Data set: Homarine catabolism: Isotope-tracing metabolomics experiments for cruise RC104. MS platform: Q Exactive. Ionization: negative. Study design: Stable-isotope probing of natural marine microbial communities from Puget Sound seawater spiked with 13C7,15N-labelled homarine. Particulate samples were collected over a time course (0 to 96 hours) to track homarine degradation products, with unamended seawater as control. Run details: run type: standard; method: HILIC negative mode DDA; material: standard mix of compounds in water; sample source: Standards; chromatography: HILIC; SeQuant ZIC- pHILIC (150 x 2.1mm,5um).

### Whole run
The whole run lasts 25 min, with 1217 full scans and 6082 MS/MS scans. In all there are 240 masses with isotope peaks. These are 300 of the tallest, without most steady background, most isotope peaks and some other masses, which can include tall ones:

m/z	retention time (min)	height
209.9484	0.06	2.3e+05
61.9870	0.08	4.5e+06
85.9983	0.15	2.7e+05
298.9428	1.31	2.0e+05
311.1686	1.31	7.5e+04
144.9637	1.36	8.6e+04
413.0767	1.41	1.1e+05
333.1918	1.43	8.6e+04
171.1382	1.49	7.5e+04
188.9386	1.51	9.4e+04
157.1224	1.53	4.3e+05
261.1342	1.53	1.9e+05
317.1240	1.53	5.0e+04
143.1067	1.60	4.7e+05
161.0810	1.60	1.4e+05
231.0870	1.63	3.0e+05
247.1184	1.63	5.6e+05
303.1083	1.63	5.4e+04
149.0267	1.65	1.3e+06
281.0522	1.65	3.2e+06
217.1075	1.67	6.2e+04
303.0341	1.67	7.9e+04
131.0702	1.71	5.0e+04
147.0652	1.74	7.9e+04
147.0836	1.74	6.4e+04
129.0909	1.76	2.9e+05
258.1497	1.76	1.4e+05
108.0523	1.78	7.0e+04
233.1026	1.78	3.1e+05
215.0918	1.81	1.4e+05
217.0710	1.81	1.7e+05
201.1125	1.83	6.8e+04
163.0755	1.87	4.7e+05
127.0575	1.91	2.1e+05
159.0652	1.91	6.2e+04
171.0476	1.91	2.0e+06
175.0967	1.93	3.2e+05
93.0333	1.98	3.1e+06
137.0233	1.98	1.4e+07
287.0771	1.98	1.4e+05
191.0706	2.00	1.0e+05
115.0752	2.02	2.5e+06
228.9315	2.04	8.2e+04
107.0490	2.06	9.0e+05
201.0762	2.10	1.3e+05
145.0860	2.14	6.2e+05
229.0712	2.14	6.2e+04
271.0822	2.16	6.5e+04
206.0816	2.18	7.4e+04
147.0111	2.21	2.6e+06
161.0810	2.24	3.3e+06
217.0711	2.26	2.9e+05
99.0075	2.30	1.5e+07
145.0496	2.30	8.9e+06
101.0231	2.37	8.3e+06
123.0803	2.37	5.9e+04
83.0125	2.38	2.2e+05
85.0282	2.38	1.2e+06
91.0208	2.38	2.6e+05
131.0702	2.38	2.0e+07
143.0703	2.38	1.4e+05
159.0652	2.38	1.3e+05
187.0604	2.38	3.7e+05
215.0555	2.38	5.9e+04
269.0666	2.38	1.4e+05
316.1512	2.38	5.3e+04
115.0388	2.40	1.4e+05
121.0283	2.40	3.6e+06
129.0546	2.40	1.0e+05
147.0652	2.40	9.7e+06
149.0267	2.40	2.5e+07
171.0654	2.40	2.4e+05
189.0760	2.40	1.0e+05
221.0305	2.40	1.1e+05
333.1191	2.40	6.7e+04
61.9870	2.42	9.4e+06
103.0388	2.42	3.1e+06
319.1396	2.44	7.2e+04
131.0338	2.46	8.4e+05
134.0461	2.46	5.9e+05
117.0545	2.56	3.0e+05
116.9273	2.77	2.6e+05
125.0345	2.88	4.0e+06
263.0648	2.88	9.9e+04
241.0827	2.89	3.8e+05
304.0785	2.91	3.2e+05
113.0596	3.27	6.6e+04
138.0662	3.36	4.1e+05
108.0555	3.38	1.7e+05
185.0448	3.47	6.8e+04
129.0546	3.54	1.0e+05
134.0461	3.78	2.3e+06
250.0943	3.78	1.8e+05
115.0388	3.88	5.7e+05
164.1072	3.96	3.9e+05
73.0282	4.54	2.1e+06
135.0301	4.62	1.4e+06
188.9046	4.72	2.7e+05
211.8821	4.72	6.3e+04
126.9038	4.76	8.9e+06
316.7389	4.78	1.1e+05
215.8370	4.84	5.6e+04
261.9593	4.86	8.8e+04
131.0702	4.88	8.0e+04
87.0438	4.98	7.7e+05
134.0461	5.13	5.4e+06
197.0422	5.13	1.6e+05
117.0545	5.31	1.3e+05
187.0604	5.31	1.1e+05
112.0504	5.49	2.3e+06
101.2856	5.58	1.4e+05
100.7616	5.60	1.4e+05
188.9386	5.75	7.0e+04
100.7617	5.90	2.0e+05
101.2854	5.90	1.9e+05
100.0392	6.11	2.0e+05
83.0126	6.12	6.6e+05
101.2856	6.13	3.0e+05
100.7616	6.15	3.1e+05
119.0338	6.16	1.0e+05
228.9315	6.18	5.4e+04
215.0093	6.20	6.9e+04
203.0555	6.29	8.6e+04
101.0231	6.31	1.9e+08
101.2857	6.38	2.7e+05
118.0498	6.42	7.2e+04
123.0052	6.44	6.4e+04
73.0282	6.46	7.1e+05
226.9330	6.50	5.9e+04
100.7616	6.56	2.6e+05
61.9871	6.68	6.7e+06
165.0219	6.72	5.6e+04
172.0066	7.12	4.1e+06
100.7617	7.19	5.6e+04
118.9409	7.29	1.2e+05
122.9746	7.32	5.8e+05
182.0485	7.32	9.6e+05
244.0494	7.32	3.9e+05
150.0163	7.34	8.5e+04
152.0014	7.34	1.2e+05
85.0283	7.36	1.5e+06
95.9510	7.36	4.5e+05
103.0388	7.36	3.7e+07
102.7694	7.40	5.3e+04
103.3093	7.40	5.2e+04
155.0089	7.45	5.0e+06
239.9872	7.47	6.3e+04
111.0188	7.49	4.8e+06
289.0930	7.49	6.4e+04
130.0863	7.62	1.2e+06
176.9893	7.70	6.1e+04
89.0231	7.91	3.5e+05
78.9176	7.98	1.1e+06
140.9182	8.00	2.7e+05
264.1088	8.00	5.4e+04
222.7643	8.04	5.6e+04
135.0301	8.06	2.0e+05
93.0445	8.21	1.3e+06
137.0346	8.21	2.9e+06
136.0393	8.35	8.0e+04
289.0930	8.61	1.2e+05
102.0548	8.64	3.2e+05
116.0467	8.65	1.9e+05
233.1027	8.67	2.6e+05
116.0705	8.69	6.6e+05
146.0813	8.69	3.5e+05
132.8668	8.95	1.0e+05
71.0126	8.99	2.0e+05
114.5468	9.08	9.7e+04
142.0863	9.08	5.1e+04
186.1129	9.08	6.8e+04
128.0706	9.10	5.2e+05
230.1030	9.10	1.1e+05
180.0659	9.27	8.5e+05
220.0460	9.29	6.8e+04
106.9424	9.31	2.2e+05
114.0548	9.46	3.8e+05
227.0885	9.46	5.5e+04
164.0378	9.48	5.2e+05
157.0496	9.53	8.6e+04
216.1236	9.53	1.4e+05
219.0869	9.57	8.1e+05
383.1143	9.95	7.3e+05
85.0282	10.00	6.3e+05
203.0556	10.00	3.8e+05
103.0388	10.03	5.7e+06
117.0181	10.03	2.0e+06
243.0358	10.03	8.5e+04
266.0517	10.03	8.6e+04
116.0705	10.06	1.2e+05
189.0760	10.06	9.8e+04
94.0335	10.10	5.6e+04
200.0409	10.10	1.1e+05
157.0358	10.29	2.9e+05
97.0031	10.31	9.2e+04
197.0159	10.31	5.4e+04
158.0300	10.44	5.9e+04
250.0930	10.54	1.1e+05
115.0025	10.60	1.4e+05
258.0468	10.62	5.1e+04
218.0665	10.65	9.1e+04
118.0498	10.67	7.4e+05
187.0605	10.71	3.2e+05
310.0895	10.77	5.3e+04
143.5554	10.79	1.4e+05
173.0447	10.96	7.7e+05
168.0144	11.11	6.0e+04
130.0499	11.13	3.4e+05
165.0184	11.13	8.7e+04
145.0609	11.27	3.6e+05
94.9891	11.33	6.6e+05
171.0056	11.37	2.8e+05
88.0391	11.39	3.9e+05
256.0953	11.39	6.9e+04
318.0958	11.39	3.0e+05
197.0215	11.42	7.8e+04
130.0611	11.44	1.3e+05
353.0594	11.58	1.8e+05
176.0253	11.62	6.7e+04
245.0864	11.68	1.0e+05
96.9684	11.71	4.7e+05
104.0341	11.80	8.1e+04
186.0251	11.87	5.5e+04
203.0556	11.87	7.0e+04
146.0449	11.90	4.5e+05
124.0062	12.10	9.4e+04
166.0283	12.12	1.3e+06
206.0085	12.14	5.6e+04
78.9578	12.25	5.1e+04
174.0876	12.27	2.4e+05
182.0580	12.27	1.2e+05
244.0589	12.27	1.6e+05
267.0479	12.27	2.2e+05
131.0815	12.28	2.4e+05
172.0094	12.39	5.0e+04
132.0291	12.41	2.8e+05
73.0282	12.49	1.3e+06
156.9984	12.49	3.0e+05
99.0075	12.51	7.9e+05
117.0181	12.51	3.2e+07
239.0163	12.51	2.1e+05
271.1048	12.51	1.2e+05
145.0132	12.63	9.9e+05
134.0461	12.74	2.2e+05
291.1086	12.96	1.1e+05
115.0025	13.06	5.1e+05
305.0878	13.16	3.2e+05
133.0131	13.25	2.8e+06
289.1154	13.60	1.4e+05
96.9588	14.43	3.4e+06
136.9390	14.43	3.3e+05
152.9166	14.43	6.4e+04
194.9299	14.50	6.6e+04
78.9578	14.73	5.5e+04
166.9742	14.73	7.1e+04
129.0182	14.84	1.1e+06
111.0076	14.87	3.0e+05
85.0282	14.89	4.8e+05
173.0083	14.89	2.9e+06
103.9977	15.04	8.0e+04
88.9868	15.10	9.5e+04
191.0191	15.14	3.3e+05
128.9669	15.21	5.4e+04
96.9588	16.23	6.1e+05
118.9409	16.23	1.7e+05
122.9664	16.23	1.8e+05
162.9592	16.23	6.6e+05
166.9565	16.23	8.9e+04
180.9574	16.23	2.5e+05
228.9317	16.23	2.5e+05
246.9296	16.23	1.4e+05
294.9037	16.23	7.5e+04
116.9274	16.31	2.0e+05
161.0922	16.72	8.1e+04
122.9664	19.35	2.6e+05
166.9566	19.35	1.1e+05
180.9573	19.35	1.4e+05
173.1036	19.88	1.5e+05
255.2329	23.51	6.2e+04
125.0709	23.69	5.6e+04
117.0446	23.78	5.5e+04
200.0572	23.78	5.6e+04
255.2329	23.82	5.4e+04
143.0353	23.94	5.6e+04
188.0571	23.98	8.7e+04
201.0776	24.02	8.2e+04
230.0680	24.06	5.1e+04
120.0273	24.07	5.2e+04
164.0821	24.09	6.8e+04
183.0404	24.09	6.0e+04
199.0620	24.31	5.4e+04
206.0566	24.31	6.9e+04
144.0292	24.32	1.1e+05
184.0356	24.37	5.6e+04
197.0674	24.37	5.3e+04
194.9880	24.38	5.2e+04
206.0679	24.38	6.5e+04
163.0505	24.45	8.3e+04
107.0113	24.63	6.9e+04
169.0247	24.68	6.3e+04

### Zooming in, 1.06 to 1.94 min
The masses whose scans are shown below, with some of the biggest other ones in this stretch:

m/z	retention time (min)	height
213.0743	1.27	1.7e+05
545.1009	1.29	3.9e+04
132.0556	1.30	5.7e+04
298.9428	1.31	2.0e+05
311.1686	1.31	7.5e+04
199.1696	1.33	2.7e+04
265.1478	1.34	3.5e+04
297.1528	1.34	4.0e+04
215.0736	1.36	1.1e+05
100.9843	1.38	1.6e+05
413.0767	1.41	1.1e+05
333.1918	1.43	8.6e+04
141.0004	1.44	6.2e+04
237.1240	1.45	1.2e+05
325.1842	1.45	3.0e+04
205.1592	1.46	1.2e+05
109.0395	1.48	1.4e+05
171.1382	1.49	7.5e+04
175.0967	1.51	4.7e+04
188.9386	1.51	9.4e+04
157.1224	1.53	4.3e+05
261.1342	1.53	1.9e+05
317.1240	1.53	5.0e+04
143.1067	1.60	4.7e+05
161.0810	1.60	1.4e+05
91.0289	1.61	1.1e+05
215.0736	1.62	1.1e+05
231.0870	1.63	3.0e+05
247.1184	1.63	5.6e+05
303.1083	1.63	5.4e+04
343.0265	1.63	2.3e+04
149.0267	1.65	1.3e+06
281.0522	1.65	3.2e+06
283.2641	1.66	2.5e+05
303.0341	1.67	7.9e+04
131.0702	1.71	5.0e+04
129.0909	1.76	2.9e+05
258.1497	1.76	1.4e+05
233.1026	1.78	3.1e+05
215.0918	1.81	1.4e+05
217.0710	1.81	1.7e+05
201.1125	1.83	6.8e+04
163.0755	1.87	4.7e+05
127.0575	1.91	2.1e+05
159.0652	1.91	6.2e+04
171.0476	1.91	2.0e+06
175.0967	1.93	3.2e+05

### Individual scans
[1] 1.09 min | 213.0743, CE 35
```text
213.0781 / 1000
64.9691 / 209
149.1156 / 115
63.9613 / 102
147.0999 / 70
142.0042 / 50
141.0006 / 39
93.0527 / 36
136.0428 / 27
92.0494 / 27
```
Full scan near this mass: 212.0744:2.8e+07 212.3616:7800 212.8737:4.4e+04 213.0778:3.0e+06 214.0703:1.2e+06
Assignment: Unknown. The spectrum may be mixed.

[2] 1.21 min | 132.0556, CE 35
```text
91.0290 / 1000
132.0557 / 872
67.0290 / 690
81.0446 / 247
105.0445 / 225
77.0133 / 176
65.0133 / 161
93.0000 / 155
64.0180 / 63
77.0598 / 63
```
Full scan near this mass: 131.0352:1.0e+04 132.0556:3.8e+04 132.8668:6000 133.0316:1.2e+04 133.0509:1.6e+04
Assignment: Precursor loses HCN to 105.0445. Tentative formulas, best first: C7H6N3- 0.83. The first would be C7H7N3 as [M-H]-. If C7H6N3-: peaks explained: 105.0445 C6H5N2-, 91.0290 C5H3N2-, 77.0133 C4HN2-, 67.0290 C3H3N2-, 65.0133 C3HN2-, 64.0180 C4H2N-.

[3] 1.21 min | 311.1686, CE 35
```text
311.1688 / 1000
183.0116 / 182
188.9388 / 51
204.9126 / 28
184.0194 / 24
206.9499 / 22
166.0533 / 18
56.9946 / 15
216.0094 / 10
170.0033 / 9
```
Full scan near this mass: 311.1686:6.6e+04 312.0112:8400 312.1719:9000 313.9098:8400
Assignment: Tentative formulas, best first: C17H27O3S- 0.09. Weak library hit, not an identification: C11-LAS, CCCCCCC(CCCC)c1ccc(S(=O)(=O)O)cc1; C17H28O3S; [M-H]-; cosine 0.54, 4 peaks.

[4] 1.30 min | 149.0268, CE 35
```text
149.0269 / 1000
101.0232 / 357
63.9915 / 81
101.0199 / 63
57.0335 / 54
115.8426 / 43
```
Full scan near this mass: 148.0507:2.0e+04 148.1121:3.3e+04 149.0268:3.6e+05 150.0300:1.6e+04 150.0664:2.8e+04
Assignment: Tentative composition C5H9O3S-. Confidence 0.52.
Peaks:
  m/z 149.0269 C5H9O3S- (precursor)
  m/z 101.0232 C4H5O3- (CH4S lost)
  m/z 57.0335 C3H5O- (C2H4O2S lost)
Structure candidates for C5H10O3S [M-H]-, most likely first:
  2-hydroxy-4-(methylthio)butanoate, CSCCC(O)C(=O)O 0.41
  other 0.59

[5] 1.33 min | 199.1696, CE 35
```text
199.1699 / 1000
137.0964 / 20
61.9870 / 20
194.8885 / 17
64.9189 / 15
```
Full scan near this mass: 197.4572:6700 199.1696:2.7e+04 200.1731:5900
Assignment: Ion formula C12H23O2-; adduct and structure open.

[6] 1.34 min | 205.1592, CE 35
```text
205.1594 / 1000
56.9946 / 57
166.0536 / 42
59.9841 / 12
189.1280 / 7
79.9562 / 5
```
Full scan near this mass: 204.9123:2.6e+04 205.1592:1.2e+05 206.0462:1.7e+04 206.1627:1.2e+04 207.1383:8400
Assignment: Tentative composition C14H21O-. Possibly formed in the source.

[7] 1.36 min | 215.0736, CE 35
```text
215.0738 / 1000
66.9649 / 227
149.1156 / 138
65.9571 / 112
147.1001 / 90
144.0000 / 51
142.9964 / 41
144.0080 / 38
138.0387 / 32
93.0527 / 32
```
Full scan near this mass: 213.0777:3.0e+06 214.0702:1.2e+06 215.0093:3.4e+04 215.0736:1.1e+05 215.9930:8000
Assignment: Unknown.

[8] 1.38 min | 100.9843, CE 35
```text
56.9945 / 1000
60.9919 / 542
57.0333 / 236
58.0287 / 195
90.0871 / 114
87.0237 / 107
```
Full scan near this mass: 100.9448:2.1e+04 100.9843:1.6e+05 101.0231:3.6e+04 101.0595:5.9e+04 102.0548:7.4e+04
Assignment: Precursor loses CO2 to 56.9945.

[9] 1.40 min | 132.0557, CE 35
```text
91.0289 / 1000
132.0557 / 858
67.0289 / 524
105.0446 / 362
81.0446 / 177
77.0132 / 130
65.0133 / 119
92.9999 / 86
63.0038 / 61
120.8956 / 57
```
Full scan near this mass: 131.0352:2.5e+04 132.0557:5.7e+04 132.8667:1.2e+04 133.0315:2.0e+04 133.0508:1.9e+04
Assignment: Precursor loses HCN to 105.0446. Tentative formulas, best first: C7H6N3- 0.86. The first would be C7H7N3 as [M-H]-. If C7H6N3-: fragment formulas: 105.0446 C6H5N2-, 91.0289 C5H3N2-, 77.0132 C4HN2-, 67.0289 C3H3N2-, 65.0133 C3HN2-.

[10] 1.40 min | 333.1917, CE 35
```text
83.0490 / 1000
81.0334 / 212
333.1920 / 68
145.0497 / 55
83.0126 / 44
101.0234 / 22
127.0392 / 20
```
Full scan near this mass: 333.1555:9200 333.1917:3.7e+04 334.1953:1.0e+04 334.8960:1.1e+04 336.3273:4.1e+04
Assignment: Formula C16H30O7 ([M-H]-), rings plus double bonds: 2. No structure assigned.
Peaks:
  m/z 333.1920 C16H29O7- (precursor)
  m/z 145.0497 C6H9O4-
  m/z 83.0490 C5H7O-
  m/z 83.0126 C4H3O2-
  m/z 81.0334 C5H5O-

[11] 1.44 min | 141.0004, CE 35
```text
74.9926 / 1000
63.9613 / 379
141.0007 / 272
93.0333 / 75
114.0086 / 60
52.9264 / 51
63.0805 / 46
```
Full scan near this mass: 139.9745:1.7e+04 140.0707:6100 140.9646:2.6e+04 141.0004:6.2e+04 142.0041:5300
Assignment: Tentative composition C6H5O2S-. A better scan would help confirm this.

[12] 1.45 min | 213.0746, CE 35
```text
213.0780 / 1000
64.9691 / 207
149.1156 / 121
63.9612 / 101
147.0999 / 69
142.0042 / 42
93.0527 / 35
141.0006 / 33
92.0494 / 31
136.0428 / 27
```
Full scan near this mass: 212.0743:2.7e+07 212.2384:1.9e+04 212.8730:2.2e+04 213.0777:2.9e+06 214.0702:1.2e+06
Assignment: Not annotated. The spectrum may be mixed.

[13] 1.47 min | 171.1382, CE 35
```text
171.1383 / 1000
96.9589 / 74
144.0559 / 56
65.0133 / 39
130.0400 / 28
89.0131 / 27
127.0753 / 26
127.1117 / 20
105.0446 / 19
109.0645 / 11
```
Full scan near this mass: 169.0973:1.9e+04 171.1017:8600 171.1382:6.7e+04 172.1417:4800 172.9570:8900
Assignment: Tentative composition C10H19O2-. This spectrum alone may not be enough to confirm it.

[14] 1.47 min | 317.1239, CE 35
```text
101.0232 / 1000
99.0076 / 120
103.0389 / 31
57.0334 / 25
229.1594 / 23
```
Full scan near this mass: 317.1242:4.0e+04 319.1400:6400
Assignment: Tentative composition C14H21O8-. Confidence 0.70.
Peaks:
  m/z 101.0232 C4H5O3-
  m/z 99.0076 C4H3O3-

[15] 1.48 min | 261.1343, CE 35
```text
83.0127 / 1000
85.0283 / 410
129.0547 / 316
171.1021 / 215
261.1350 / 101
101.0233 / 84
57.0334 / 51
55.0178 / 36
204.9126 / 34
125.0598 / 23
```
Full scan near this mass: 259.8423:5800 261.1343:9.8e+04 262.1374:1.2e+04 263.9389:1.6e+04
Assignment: Tentative composition C12H21O6-. Confidence 0.74.
Peaks:
  m/z 261.1350 C12H21O6- (precursor)
  m/z 171.1021 C9H15O3- (C3H6O3 lost)
  m/z 129.0547 C6H9O3-
  m/z 101.0233 C4H5O3-
  m/z 85.0283 C4H5O2-
  m/z 83.0127 C4H3O2-
  m/z 57.0334 C3H5O-

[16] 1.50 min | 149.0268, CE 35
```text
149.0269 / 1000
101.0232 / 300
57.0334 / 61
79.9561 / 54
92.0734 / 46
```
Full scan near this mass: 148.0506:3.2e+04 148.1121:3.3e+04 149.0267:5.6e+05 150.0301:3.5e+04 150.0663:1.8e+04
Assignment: [M-H]- of C5H10O3S; a weak lead is 2-hydroxy-4-(methylthio)butanoate, CSCCC(O)C(=O)O or something close to it. Confidence 0.52.
Peaks:
  m/z 149.0269 C5H9O3S- (precursor)
  m/z 101.0232 C4H5O3- (CH4S lost)
  m/z 57.0334 C3H5O- (C2H4O2S lost)
Structure candidates for C5H10O3S [M-H]-, most likely first:
  2-hydroxy-4-(methylthio)butanoate, CSCCC(O)C(=O)O 0.48
  other 0.52

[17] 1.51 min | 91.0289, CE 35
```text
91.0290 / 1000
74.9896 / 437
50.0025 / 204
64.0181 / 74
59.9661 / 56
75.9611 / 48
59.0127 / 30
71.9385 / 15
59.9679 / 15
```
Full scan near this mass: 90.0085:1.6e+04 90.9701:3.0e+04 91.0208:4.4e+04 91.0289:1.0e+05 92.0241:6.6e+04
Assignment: Precursor loses HCN to 64.0181.

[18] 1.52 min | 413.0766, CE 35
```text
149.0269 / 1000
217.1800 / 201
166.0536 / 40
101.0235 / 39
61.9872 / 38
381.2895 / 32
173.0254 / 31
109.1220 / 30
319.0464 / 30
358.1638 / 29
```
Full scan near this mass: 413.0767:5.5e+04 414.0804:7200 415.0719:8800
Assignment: Tentative formulas, best first: C15H17N4O8S- 0.29.

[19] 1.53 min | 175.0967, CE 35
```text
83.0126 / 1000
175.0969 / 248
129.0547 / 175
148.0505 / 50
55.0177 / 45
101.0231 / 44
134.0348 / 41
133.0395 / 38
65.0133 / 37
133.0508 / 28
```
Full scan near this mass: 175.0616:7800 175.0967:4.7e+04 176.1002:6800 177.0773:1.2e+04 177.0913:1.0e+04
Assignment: Ion formula C8H15O4-; adduct and structure open. Confidence 0.93.
Peaks:
  m/z 175.0969 C8H15O4- (precursor)
  m/z 129.0547 C6H9O3- (C2H6O lost)
  m/z 101.0231 C4H5O3- (C4H10O lost)
  m/z 83.0126 C4H3O2-
  m/z 55.0177 C3H3O-

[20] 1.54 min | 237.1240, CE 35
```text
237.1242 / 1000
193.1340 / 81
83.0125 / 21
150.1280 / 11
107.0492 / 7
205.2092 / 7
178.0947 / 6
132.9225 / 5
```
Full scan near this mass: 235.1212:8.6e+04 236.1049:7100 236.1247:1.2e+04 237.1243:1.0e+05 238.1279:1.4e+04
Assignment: Ion formula C12H17N2O3-; adduct and structure open. A better scan would help confirm this. Confidence 0.97.
Peaks:
  m/z 237.1242 C12H17N2O3- (precursor)
  m/z 193.1340 C11H17N2O- (CO2 lost)
  m/z 150.1280 C10H16N- (C2HNO3 lost)
  m/z 107.0492 C7H7O-
  m/z 83.0125 C4H3O2-

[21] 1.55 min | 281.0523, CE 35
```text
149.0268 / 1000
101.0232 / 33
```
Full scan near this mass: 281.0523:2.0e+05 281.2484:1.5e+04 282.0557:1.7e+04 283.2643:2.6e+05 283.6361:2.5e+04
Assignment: Tentative composition C10H17O5S2-. Confidence 0.76.
Peaks:
  m/z 149.0268 C5H9O3S-

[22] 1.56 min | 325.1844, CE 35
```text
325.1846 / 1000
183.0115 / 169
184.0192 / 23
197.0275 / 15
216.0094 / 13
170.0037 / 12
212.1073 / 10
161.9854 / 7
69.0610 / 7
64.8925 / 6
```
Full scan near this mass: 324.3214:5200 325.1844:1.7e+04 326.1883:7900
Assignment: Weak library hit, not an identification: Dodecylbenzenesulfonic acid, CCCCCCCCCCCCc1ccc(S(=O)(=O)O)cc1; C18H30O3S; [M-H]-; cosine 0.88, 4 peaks.

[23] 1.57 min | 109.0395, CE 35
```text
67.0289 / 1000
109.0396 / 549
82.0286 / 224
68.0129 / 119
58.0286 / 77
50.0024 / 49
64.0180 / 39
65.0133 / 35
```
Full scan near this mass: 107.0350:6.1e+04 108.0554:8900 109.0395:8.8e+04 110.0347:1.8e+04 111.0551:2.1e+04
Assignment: Precursor loses HCN to 82.0286, C2H2O to 67.0289. Low-mass fragments fit 68.0129 C3H2NO-, 67.0289 C3H3N2-.

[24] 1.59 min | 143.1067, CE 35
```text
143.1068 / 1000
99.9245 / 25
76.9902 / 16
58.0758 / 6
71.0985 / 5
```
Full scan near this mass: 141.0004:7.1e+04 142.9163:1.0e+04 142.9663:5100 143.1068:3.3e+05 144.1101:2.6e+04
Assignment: Tentative composition C8H15O2-.

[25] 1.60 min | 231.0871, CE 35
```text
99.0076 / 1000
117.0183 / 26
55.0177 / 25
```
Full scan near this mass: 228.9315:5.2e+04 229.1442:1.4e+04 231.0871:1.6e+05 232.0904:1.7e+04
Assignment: C10H15O6-; most likely C10H16O6 as [M-H]-. No structure assigned. Confidence 0.89.
Peaks:
  m/z 99.0076 C4H3O3-

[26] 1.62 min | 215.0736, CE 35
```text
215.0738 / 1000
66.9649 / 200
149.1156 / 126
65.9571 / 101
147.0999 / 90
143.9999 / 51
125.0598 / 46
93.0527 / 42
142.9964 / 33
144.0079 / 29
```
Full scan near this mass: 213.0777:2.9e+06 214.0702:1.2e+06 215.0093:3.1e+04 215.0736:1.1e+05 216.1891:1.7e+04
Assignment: Not annotated.

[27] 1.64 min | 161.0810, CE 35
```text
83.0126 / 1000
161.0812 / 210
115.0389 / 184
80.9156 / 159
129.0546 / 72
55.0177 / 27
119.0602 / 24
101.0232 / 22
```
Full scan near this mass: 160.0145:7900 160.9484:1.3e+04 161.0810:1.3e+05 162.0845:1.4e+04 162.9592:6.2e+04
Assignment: Precursor loses C2H6O to 115.0389. Tentative formulas, best first: C7H13O4- 0.85. If C7H13O4-: assigned product ions: 129.0546 C6H9O3-, 115.0389 C5H7O3-, 83.0126 C4H3O2-.

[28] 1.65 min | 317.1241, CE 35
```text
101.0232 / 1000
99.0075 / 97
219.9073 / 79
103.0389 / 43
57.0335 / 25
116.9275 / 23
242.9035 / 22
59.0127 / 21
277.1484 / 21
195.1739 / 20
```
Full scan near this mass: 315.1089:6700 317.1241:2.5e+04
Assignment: Tentative composition C14H21O8-. Confidence 0.70.
Peaks:
  m/z 103.0389 C4H7O3-
  m/z 101.0232 C4H5O3-
  m/z 99.0075 C4H3O3-

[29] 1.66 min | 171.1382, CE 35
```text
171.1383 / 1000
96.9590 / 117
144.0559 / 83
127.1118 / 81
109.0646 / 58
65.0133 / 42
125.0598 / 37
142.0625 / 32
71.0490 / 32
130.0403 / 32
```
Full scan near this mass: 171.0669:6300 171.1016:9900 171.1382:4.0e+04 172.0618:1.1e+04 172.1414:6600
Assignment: Tentative composition C10H19O2-. This spectrum alone may not be enough to confirm it.

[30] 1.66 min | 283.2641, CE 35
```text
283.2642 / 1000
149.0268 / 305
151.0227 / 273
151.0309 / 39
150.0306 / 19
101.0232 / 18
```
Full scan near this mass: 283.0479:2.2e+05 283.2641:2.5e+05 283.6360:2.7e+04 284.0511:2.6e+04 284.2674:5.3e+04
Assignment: Tentative composition C18H35O2-. The spectrum may be mixed.

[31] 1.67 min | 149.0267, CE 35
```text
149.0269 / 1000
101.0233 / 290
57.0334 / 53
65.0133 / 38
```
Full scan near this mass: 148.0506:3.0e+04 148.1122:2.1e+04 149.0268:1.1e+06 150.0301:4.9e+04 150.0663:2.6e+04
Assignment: Comes out with scan 21, which has this ion among its fragments, so it may be a piece formed before the scan. From this scan alone: [M-H]- of C5H10O3S; a weak lead is 2-hydroxy-4-(methylthio)butanoate, CSCCC(O)C(=O)O or something close to it. Confidence 0.52.
Peaks:
  m/z 149.0269 C5H9O3S- (precursor)
  m/z 101.0233 C4H5O3- (CH4S lost)
  m/z 57.0334 C3H5O- (C2H4O2S lost)
Structure candidates for C5H10O3S [M-H]-, most likely first:
  2-hydroxy-4-(methylthio)butanoate, CSCCC(O)C(=O)O 0.47
  4-hydroxy-3-methylsulfanylbutanoic acid, CSC(CO)CC(=O)O 0.05
  2-hydroxy-2-methylsulfanylbutanoic acid, CCC(O)(SC)C(=O)O 0.05
  other 0.43

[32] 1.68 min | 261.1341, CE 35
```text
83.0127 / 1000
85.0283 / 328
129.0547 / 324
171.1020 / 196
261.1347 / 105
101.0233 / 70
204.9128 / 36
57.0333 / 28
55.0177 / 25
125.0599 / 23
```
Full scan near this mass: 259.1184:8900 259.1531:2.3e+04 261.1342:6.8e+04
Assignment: Tentative composition C12H21O6-. Confidence 0.74.
Peaks:
  m/z 261.1347 C12H21O6- (precursor)
  m/z 171.1020 C9H15O3- (C3H6O3 lost)
  m/z 129.0547 C6H9O3-
  m/z 101.0233 C4H5O3-
  m/z 85.0283 C4H5O2-
  m/z 83.0127 C4H3O2-

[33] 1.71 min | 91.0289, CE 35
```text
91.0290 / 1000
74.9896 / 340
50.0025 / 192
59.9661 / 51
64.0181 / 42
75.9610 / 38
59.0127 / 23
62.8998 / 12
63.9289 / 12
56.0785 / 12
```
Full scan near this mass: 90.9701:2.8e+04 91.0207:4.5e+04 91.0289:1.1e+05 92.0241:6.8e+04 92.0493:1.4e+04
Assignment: Precursor loses HCN to 64.0181.

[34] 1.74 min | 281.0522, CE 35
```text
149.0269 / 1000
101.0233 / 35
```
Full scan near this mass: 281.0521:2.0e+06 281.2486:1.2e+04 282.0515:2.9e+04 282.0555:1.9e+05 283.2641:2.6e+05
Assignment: Tentative composition C10H17O5S2-. Confidence 0.76.
Peaks:
  m/z 149.0269 C5H9O3S-

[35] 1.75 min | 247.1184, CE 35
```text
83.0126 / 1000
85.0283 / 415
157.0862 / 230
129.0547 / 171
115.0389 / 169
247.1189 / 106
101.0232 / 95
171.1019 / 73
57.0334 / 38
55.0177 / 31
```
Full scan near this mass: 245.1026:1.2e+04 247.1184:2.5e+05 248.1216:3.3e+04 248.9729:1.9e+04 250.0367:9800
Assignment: Ion formula C11H19O6-; adduct and structure open. Confidence 0.92.
Peaks:
  m/z 247.1189 C11H19O6- (precursor)
  m/z 171.1019 C9H15O3- (C2H4O3 lost)
  m/z 157.0862 C8H13O3- (C3H6O3 lost)
  m/z 129.0547 C6H9O3-
  m/z 115.0389 C5H7O3-
  m/z 101.0232 C4H5O3-
  m/z 85.0283 C4H5O2-
  m/z 83.0126 C4H3O2-

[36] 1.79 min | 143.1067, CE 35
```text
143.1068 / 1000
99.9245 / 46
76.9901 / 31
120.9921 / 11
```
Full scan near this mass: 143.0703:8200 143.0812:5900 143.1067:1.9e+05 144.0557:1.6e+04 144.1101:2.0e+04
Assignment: Tentative composition C8H15O2-.

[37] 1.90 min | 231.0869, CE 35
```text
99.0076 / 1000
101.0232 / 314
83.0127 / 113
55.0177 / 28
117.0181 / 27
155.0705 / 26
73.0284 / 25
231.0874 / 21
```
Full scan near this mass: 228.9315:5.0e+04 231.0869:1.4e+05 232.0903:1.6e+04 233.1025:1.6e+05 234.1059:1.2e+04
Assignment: Ion formula C10H15O6-; adduct and structure open. Confidence 0.98.
Peaks:
  m/z 231.0874 C10H15O6- (precursor)
  m/z 101.0232 C4H5O3-
  m/z 99.0076 C4H3O3-
  m/z 83.0127 C4H3O2-

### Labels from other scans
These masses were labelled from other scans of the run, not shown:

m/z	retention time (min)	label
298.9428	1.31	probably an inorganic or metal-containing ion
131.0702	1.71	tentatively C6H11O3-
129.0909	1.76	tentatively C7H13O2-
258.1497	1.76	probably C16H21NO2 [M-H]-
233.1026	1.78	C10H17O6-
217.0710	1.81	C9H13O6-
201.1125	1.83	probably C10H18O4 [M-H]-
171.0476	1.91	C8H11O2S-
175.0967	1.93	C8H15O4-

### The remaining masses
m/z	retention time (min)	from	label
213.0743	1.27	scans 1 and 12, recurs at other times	unassigned (perhaps background, or a peak's tail)
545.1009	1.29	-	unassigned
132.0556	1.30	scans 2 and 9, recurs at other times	unassigned (perhaps background, or a peak's tail)
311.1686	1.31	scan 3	unassigned
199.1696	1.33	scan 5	probably C12H23O2-
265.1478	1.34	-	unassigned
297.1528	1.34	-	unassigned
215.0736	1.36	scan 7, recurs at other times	unassigned (perhaps background, or a peak's tail)
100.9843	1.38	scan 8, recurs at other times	unassigned (perhaps background, or a peak's tail)
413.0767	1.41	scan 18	unassigned
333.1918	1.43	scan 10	probably C16H30O7 [M-H]-
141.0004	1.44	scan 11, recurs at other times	tentatively C6H5O2S- (perhaps background, or a peak's tail)
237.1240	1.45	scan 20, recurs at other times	probably C12H17N2O3- (perhaps background, or a peak's tail)
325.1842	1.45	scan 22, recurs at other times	unassigned (perhaps background, or a peak's tail)
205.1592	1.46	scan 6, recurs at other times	tentatively C14H21O- (perhaps background, or a peak's tail)
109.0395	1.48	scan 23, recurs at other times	unassigned (perhaps background, or a peak's tail)
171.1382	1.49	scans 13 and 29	tentatively C10H19O2-
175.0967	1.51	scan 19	C8H15O4-
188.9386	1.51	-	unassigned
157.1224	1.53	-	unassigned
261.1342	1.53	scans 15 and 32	tentatively C12H21O6-
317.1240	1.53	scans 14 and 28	tentatively C14H21O8-
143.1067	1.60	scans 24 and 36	tentatively C8H15O2-
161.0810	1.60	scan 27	unassigned
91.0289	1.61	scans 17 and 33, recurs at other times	unassigned (perhaps background, or a peak's tail)
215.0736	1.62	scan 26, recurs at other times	unassigned (perhaps background, or a peak's tail)
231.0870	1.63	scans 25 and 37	probably C10H16O6 [M-H]-
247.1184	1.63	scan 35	C11H19O6-
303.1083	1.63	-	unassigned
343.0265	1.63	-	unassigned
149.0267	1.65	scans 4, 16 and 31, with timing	tentatively 2-hydroxy-4-(methylthio)butanoate or an isomer, C5H10O3S [M-H]-, though it may just be an in-source fragment of the molecule that gives 281.0522 (tentatively C10H17O5S2-)
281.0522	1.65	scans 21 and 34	tentatively C10H17O5S2-
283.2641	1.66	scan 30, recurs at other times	tentatively C18H35O2- (the spectrum may be mixed) (perhaps background, or a peak's tail)
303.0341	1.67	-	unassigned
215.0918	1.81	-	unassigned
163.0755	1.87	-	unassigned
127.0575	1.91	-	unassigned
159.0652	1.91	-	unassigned